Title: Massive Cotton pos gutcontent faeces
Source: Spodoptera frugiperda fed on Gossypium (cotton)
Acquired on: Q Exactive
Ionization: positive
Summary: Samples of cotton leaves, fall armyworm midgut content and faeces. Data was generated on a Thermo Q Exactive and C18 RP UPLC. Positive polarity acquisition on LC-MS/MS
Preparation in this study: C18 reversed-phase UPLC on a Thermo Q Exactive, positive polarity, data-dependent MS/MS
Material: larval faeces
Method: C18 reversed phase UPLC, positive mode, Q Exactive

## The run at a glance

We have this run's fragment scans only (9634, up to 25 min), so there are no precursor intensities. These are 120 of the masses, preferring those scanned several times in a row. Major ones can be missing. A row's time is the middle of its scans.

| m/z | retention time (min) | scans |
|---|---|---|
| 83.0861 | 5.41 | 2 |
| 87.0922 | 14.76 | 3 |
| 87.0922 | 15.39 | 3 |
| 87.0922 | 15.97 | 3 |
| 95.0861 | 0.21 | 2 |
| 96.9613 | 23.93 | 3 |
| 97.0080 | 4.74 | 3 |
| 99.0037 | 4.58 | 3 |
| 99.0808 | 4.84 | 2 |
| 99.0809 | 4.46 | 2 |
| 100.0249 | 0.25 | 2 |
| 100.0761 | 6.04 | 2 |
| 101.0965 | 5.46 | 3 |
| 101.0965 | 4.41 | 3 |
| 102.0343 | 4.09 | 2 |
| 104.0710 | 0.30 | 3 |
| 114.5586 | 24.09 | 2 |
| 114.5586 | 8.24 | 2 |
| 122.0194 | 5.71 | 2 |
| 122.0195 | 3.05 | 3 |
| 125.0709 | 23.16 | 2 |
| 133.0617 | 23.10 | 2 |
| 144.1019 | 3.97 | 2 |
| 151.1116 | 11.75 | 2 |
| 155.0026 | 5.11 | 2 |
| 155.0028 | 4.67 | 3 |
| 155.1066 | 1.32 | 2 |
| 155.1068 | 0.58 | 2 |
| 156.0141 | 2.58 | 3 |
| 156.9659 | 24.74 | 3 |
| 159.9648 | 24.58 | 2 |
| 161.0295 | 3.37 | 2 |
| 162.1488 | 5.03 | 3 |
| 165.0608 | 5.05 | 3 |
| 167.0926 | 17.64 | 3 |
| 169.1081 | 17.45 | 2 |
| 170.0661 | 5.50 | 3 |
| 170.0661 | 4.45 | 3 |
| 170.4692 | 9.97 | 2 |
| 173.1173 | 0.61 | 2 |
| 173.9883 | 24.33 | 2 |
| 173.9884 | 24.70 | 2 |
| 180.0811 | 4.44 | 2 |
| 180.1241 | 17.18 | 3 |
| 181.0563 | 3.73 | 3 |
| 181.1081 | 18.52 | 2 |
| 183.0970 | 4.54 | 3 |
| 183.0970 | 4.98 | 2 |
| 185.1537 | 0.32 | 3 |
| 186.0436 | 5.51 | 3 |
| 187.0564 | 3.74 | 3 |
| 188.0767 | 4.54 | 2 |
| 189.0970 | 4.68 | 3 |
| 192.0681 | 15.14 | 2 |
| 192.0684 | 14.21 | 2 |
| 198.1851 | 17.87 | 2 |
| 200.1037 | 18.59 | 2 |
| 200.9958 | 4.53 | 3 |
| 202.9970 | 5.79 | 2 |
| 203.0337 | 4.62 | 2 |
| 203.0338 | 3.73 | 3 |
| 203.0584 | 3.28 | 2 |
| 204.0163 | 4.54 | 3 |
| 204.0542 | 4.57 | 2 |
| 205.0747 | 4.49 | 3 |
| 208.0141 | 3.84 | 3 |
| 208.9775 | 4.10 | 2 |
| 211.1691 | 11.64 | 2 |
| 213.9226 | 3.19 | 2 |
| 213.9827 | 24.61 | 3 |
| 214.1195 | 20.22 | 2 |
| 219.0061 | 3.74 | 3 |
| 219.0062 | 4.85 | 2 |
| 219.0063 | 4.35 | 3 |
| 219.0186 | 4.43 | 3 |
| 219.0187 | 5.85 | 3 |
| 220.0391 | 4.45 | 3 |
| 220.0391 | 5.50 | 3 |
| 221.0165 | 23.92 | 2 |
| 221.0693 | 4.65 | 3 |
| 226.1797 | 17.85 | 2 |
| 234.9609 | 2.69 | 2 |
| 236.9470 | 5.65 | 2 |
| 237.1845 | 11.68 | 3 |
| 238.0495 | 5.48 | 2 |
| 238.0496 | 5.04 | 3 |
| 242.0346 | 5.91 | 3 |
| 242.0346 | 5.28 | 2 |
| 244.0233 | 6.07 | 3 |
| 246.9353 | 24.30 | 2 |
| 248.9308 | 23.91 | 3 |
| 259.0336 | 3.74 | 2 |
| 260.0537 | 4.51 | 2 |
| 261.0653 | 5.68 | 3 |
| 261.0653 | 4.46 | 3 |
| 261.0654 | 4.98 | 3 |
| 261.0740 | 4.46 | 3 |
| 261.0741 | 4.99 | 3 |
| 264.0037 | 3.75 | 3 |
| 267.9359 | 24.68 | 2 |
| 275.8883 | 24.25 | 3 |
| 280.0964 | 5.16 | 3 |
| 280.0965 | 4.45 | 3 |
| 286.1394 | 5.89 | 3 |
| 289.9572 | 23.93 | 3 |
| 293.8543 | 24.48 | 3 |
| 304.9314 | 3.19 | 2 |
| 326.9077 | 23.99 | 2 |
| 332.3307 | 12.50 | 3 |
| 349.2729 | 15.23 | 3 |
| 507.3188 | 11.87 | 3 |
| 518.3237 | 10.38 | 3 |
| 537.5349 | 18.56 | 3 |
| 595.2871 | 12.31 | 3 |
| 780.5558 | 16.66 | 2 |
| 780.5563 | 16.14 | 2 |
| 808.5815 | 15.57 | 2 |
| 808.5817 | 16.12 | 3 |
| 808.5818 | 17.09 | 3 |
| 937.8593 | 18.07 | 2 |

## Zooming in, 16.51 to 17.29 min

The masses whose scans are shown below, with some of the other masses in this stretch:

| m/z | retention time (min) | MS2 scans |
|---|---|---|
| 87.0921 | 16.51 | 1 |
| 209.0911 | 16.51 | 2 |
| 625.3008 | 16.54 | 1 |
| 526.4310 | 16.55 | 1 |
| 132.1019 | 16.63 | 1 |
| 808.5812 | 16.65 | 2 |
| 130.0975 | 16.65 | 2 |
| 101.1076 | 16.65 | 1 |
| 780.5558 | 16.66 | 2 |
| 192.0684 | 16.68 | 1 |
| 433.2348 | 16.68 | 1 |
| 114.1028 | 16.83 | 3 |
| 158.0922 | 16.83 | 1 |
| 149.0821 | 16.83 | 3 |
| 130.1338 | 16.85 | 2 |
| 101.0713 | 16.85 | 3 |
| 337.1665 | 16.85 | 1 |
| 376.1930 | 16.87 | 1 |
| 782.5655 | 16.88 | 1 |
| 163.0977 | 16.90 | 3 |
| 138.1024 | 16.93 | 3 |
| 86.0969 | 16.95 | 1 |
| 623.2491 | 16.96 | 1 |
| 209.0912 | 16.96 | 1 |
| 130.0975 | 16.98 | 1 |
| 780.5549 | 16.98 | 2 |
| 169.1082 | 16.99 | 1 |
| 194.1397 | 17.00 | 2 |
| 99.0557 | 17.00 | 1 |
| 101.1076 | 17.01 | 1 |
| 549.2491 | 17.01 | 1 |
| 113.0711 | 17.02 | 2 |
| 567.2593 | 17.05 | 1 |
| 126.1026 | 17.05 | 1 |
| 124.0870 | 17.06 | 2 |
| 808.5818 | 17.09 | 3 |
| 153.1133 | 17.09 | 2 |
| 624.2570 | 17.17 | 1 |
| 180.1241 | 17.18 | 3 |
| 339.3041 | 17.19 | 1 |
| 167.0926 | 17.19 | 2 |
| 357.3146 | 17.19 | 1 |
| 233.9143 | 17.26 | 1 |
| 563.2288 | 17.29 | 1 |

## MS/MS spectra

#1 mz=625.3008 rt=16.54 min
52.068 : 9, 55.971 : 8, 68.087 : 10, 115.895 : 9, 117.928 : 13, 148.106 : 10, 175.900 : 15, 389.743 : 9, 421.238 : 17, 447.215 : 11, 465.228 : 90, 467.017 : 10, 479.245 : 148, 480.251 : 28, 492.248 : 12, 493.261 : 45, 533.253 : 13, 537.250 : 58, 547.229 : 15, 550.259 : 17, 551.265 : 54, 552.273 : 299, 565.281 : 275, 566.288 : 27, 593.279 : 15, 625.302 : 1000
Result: C36H41N4O6+; most likely C36H40N4O6 as [M+H]+. No structure assigned. Class: Tetrapyrroles and derivatives.
Possible structures for C36H40N4O6 [M+H]+ (probability):
COC(=O)CCC1=C(C)c2cc3[nH]c(cc3C)cc3[nH]c(cc4nc(cc1n2)C(CCC(=O)OC)=C4C)c(CCC(=O)OC)c3C: 0.10
COC(=O)CCC1=C(C)c2cc3[nH]c(cc4[nH]c(cc5nc(cc1n2)C(CCC(=O)OC)=C5C)c(=C(C)O)c4C)c(=C(C)O)c3C: 0.03
something else: 0.87
Fragment ions:
421.238: C27H33O4+
465.228: C28H33O6+
493.261: C31H33N4O2+
537.250: C32H33N4O4+ (C4H8O2 lost)
552.273: C33H36N4O4+•
565.281: C34H37N4O4+ (C2H4O2 lost)
593.279: C35H37N4O5+ (CH4O lost)
625.302: C36H41N4O6+ precursor

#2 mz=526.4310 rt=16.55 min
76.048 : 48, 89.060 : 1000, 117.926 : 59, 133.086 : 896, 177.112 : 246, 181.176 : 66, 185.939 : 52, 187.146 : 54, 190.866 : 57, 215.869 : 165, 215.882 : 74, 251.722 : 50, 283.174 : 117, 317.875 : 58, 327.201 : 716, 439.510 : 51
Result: C27H60NO8+; most likely C27H56O8 as [M+NH4]+. No structure assigned. Class: Organooxygen compounds.
Possible structures for C27H56O8 [M+NH4]+ (probability):
CCCCCCCCCCCCCOCCOCCOCCOCCOCCOCCOCCO: 0.19
CCCCCCCCCCCC(C)OCCOCCOCCOCCOCCOCCOCCO (in silico): 0.10
something else: 0.71

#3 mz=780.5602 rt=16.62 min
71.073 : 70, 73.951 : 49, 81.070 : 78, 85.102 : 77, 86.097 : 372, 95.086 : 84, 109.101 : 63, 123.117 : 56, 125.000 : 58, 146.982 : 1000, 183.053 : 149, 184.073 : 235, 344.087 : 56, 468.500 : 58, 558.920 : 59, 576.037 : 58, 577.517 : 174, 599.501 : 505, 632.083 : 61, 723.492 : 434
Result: Small ions: 123.117 C9H15+, 109.101 C8H13+, 95.086 C7H11+, 86.097 C5H12N+, 85.102 C6H13+, 81.070 C6H9+.

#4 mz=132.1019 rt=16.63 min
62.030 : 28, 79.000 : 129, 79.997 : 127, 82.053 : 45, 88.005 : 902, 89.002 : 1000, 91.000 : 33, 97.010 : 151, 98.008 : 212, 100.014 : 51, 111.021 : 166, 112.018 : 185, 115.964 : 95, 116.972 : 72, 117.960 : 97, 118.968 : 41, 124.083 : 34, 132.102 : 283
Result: The ion is C6H14NO2+. Much of the strong signal is not assigned to this ion.

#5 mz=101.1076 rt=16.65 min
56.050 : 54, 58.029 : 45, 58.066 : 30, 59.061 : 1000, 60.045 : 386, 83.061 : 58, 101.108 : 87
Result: C5H13N2+; most likely C5H12N2 as [M+H]+. No structure assigned.
Fragment ions:
56.050: C3H6N+ (C2H7N lost)
59.061: C2H7N2+ (C3H6 lost)
101.108: C5H13N2+ precursor

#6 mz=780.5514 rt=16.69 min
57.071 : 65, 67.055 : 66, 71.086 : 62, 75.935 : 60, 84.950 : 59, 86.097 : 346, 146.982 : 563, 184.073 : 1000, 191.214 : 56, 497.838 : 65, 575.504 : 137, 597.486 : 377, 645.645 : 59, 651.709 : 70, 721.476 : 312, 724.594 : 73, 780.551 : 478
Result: The ion is C42H80NNaO8P+. Class: Glycerophospholipids.
Fragment ions:
57.071: C4H9+
67.055: C5H7+
71.086: C5H11+
86.097: C5H12N+
146.982: C2H5NaO4P+
780.551: C42H80NNaO8P+ precursor

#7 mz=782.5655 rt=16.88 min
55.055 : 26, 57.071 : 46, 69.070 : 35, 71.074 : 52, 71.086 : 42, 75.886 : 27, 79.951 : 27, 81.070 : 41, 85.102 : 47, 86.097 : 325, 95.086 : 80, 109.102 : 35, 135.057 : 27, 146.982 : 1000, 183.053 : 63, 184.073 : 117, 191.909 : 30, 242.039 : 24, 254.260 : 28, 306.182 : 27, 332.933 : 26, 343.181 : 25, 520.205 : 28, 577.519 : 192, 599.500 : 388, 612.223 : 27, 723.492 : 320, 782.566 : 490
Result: Tentative composition C42H82NNaO8P+. Class: Glycerophospholipids.
Fragment ions:
57.071: C4H9+
71.086: C5H11+
81.070: C6H9+
85.102: C6H13+
86.097: C5H12N+
95.086: C7H11+
146.982: C2H5NaO4P+
782.566: C42H82NNaO8P+ precursor

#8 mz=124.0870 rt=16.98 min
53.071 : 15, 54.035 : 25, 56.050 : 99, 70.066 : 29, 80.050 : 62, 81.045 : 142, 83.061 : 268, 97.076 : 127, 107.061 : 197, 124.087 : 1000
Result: The ion is C6H10N3+.
Fragment ions:
54.035: C3H4N+ (C3H6N2 lost)
56.050: C3H6N+ (C3H4N2 lost)
70.066: C4H8N+ (C2H2N2 lost)
80.050: C5H6N+ (CH4N2 lost)
81.045: C4H5N2+ (C2H5N lost)
83.061: C4H7N2+ (C2H3N lost)
97.076: C5H9N2+ (HCN lost)
107.061: C6H7N2+ (NH3 lost)
124.087: C6H10N3+ precursor

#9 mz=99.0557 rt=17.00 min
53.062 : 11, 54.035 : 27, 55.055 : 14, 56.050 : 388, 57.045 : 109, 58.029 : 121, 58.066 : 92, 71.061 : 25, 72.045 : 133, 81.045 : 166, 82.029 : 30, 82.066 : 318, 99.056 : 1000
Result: The ion is C4H7N2O+.
Fragment ions:
54.035: C3H4N+ (CH3NO lost)
56.050: C3H6N+ (HNCO lost)
57.045: C2H5N2+ (C2H2O lost)
58.029: C2H4NO+ (C2H3N lost)
71.061: C3H7N2+ (CO lost)
72.045: C3H6NO+ (HCN lost)
81.045: C4H5N2+ (H2O lost)
82.029: C4H4NO+ (NH3 lost)
99.056: C4H7N2O+ precursor

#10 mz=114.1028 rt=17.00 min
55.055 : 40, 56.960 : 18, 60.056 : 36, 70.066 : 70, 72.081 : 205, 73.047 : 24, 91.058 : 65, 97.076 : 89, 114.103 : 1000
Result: The ion is C5H12N3+.
Fragment ions:
55.055: C4H7+ (CH5N3 lost)
70.066: C4H8N+ (CH4N2 lost)
72.081: C4H10N+ (CH2N2 lost)
97.076: C5H9N2+ (NH3 lost)
114.103: C5H12N3+ precursor

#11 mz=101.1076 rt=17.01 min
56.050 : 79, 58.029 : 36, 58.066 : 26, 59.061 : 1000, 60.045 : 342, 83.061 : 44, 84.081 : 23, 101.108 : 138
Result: C5H13N2+; most likely C5H12N2 as [M+H]+. No structure assigned.
Fragment ions:
56.050: C3H6N+ (C2H7N lost)
59.061: C2H7N2+ (C3H6 lost)
101.108: C5H13N2+ precursor

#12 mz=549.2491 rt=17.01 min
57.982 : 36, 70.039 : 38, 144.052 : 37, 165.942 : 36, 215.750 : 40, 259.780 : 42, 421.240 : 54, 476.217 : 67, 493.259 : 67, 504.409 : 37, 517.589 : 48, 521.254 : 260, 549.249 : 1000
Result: The ion is C33H33N4O4+. Another ion of the same compound would help confirm this.

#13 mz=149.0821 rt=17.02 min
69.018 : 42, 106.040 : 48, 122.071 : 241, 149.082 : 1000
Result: C7H9N4+; most likely C7H8N4 as [M+H]+. No structure assigned.
Possible structures for C7H8N4 [M+H]+ (probability):
8-ethylpyrazolo[1,5-a][1,3,5]triazine, CCc1cnn2cncnc12: 0.13
2,6-dimethyl-5H-purine, CC1=NC2=NC=NC2C(C)=N1: 0.06
6-methyl-7aH-pyrrolo[2,3-d]pyrimidin-4-amine, CC1=NC2N=CN=C(N)C2=C1: 0.04
something else: 0.77
Fragment ions:
106.040: C5H4N3+ (C2H5N lost)
122.071: C6H8N3+ (HCN lost)
149.082: C7H9N4+ precursor

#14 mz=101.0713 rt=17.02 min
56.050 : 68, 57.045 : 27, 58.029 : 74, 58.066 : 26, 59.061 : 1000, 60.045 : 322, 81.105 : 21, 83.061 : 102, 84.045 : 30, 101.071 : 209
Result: The ion is C4H9N2O+.
Fragment ions:
56.050: C3H6N+ (CH3NO lost)
58.029: C2H4NO+ (C2H5N lost)
59.061: C2H7N2+ (C2H2O lost)
60.045: C2H6NO+ (C2H3N lost)
83.061: C4H7N2+ (H2O lost)
101.071: C4H9N2O+ precursor

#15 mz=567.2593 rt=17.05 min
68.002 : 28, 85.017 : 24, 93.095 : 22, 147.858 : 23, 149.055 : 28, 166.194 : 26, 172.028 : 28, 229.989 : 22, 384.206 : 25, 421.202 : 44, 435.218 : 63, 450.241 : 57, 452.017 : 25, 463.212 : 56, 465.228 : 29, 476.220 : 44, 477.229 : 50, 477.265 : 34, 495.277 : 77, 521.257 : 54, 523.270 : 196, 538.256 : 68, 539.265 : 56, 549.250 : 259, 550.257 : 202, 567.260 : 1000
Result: The ion is C33H35N4O5+. Class: Tetrapyrroles and derivatives.
Fragment ions:
68.002: C2N2O+•
463.212: C26H29N3O5+•
465.228: C26H31N3O5+•
476.220: C27H30N3O5+ (C6H5N lost)
477.229: C30H29N4O2+ (C3H6O3 lost)
477.265: C31H33N4O+ (C2H2O4 lost)
495.277: C31H35N4O2+ (C2O3 lost)
521.257: C32H33N4O3+ (CH2O2 lost)
549.250: C33H33N4O4+ (H2O lost)
550.257: C33H34N4O4+•
567.260: C33H35N4O5+ precursor

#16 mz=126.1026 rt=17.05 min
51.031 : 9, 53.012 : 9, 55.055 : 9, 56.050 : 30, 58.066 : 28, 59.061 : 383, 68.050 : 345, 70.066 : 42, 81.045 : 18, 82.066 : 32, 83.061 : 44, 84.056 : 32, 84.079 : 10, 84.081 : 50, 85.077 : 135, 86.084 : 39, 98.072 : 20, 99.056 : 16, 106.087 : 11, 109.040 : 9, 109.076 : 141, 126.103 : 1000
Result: The ion is C6H12N3+.
Fragment ions:
56.050: C3H6N+ (C3H6N2 lost)
58.066: C3H8N+ (C3H4N2 lost)
59.061: C2H7N2+ (C4H5N lost)
68.050: C4H6N+ (C2H6N2 lost)
70.066: C4H8N+ (C2H4N2 lost)
81.045: C4H5N2+ (C2H7N lost)
82.066: C5H8N+ (CH4N2 lost)
83.061: C4H7N2+ (C2H5N lost)
84.056: C3H6N3+ (C3H6 lost)
84.081: C5H10N+ (CH2N2 lost)
85.077: C4H9N2+ (C2H3N lost)
98.072: C4H8N3+ (C2H4 lost)
109.076: C6H9N2+ (NH3 lost)
126.103: C6H12N3+ precursor

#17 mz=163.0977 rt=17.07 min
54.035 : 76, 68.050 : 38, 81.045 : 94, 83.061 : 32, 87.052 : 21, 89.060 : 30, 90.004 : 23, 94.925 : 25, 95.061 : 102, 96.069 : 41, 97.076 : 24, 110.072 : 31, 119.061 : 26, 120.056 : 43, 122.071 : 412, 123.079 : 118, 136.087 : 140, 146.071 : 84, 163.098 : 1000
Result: The ion is C8H11N4+.
Fragment ions:
54.035: C3H4N+
68.050: C4H6N+ (C4H5N3 lost)
81.045: C4H5N2+ (C4H6N2 lost)
83.061: C4H7N2+ (C4H4N2 lost)
95.061: C5H7N2+ (C3H4N2 lost)
97.076: C5H9N2+ (C3H2N2 lost)
110.072: C5H8N3+ (C3H3N lost)
119.061: C7H7N2+ (CH4N2 lost)
120.056: C6H6N3+ (C2H5N lost)
122.071: C6H8N3+ (C2H3N lost)
123.079: C6H9N3+•
136.087: C7H10N3+ (HCN lost)
146.071: C8H8N3+ (NH3 lost)
163.098: C8H11N4+ precursor

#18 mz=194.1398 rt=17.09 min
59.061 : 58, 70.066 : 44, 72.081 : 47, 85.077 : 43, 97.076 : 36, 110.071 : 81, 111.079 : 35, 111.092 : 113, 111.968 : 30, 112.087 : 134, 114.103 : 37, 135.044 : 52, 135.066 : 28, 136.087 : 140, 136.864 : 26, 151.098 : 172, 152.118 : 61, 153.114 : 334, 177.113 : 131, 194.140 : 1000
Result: The ion is C9H16N5+.
Fragment ions:
59.061: C2H7N2+
70.066: C4H8N+
72.081: C4H10N+
85.077: C4H9N2+
97.076: C5H9N2+ (C4H7N3 lost)
110.071: C5H8N3+ (C4H8N2 lost)
111.092: C6H11N2+ (C3H5N3 lost)
112.087: C5H10N3+ (C4H6N2 lost)
114.103: C5H12N3+ (C4H4N2 lost)
135.066: C6H7N4+ (C3H9N lost)
136.087: C7H10N3+ (C2H6N2 lost)
151.098: C7H11N4+ (C2H5N lost)
152.118: C8H14N3+ (CH2N2 lost)
153.114: C7H13N4+ (C2H3N lost)
194.140: C9H16N5+ precursor

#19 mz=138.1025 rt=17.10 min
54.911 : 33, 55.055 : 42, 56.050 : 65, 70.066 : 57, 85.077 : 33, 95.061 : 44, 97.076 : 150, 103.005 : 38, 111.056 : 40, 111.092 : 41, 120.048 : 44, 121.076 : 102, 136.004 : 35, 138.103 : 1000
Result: The ion is C7H12N3+.
Fragment ions:
55.055: C4H7+ (C3H5N3 lost)
56.050: C3H6N+ (C4H6N2 lost)
70.066: C4H8N+ (C3H4N2 lost)
85.077: C4H9N2+ (C3H3N lost)
95.061: C5H7N2+ (C2H5N lost)
97.076: C5H9N2+ (C2H3N lost)
111.092: C6H11N2+ (HCN lost)
121.076: C7H9N2+ (NH3 lost)
138.103: C7H12N3+ precursor

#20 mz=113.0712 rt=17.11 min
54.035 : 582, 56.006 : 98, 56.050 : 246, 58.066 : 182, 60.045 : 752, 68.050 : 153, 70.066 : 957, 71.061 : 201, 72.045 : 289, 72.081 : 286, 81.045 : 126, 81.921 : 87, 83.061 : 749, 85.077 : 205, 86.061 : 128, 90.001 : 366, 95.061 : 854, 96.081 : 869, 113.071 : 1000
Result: The ion is C5H9N2O+.
Fragment ions:
54.035: C3H4N+ (C2H5NO lost)
56.050: C3H6N+ (C2H3NO lost)
58.066: C3H8N+ (C2HNO lost)
60.045: C2H6NO+ (C3H3N lost)
68.050: C4H6N+ (CH3NO lost)
70.066: C4H8N+ (HNCO lost)
71.061: C3H7N2+ (C2H2O lost)
72.045: C3H6NO+ (C2H3N lost)
81.045: C4H5N2+ (CH4O lost)
83.061: C4H7N2+ (CH2O lost)
85.077: C4H9N2+ (CO lost)
86.061: C4H8NO+ (HCN lost)
95.061: C5H7N2+ (H2O lost)
113.071: C5H9N2O+ precursor

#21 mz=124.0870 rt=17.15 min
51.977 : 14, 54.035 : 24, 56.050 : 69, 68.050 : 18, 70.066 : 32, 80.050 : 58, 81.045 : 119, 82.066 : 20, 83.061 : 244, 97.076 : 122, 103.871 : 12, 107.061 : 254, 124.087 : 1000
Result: The ion is C6H10N3+.
Fragment ions:
54.035: C3H4N+ (C3H6N2 lost)
56.050: C3H6N+ (C3H4N2 lost)
68.050: C4H6N+ (C2H4N2 lost)
70.066: C4H8N+ (C2H2N2 lost)
80.050: C5H6N+ (CH4N2 lost)
81.045: C4H5N2+ (C2H5N lost)
82.066: C5H8N+ (CH2N2 lost)
83.061: C4H7N2+ (C2H3N lost)
97.076: C5H9N2+ (HCN lost)
107.061: C6H7N2+ (NH3 lost)
124.087: C6H10N3+ precursor

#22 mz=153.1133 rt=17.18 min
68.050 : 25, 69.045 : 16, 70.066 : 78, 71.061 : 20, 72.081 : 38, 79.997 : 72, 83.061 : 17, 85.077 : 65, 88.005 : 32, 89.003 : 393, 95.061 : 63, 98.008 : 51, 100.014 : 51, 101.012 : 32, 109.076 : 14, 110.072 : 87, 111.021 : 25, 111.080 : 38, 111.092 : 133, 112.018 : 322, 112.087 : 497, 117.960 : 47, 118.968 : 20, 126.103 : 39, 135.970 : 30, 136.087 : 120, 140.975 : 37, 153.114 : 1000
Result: The ion is C7H13N4+.
Fragment ions:
68.050: C4H6N+ (C3H7N3 lost)
70.066: C4H8N+ (C3H5N3 lost)
71.061: C3H7N2+ (C4H6N2 lost)
72.081: C4H10N+ (C3H3N3 lost)
85.077: C4H9N2+ (C3H4N2 lost)
95.061: C5H7N2+ (C2H6N2 lost)
110.072: C5H8N3+ (C2H5N lost)
111.092: C6H11N2+ (CH2N2 lost)
112.087: C5H10N3+ (C2H3N lost)
126.103: C6H12N3+ (HCN lost)
136.087: C7H10N3+ (NH3 lost)
153.114: C7H13N4+ precursor

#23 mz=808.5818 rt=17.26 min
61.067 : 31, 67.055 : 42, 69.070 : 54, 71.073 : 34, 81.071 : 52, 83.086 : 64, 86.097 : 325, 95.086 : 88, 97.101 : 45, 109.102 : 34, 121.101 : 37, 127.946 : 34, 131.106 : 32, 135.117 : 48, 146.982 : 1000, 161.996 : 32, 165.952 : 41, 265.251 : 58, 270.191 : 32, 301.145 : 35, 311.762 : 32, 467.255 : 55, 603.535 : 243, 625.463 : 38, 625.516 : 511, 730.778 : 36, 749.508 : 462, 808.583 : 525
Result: C44H84NNaO8P+; most likely C44H84NO8P as [M+Na]+. No structure assigned. Class: Glycerophospholipids.
Fragment ions:
67.055: C5H7+
69.070: C5H9+
81.071: C6H9+
83.086: C6H11+
86.097: C5H12N+
95.086: C7H11+
97.101: C7H13+
135.117: C10H15+
146.982: C2H5NaO4P+
265.251: C16H34NaO+
467.255: C23H41NaO6P+
808.583: C44H84NNaO8P+ precursor

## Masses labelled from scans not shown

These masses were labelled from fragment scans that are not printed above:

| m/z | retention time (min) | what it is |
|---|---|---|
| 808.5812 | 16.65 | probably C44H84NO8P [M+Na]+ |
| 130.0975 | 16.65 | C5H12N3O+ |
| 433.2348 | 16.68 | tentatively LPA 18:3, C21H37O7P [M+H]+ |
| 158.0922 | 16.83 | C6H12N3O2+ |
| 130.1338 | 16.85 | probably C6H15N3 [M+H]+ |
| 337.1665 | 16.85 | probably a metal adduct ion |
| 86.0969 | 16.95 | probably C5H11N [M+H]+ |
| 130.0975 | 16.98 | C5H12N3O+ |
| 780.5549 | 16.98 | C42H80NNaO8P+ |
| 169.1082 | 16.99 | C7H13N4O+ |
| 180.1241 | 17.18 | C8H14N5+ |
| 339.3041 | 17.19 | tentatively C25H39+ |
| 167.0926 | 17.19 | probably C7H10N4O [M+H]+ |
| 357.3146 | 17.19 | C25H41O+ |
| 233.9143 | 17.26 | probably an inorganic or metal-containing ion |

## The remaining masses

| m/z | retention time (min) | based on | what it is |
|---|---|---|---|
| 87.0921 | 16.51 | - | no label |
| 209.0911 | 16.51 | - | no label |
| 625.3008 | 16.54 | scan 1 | probably C36H40N4O6 [M+H]+ |
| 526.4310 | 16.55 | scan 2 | probably C27H56O8 [M+NH4]+ |
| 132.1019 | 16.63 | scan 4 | probably C6H14NO2+ (the spectrum may be mixed) |
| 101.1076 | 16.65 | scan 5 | probably C5H12N2 [M+H]+ |
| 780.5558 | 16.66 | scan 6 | C42H80NNaO8P+ |
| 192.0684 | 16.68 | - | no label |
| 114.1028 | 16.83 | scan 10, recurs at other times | C5H12N3+ (perhaps background, or a peak's tail) |
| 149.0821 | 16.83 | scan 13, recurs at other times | probably C7H8N4 [M+H]+ (perhaps background, or a peak's tail) |
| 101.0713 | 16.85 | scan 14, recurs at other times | C4H9N2O+ (perhaps background, or a peak's tail) |
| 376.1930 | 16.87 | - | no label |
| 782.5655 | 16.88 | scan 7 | tentatively C42H82NNaO8P+ |
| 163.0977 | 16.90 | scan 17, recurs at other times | C8H11N4+ (perhaps background, or a peak's tail) |
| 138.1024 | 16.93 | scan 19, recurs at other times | C7H12N3+ (perhaps background, or a peak's tail) |
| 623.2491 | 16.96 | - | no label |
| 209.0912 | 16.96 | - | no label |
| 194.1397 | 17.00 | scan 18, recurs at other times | C9H16N5+ (perhaps background, or a peak's tail) |
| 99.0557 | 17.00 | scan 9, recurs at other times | C4H7N2O+ (perhaps background, or a peak's tail) |
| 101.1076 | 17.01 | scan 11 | probably C5H12N2 [M+H]+ |
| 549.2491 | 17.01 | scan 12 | probably C33H33N4O4+ |
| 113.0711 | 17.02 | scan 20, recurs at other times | C5H9N2O+ (perhaps background, or a peak's tail) |
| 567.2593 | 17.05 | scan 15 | C33H35N4O5+ |
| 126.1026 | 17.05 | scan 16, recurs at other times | C6H12N3+ (perhaps background, or a peak's tail) |
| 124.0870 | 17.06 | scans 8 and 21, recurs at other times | C6H10N3+ (perhaps background, or a peak's tail) |
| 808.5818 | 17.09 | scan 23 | probably C44H84NO8P [M+Na]+ |
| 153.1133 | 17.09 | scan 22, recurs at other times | C7H13N4+ (perhaps background, or a peak's tail) |
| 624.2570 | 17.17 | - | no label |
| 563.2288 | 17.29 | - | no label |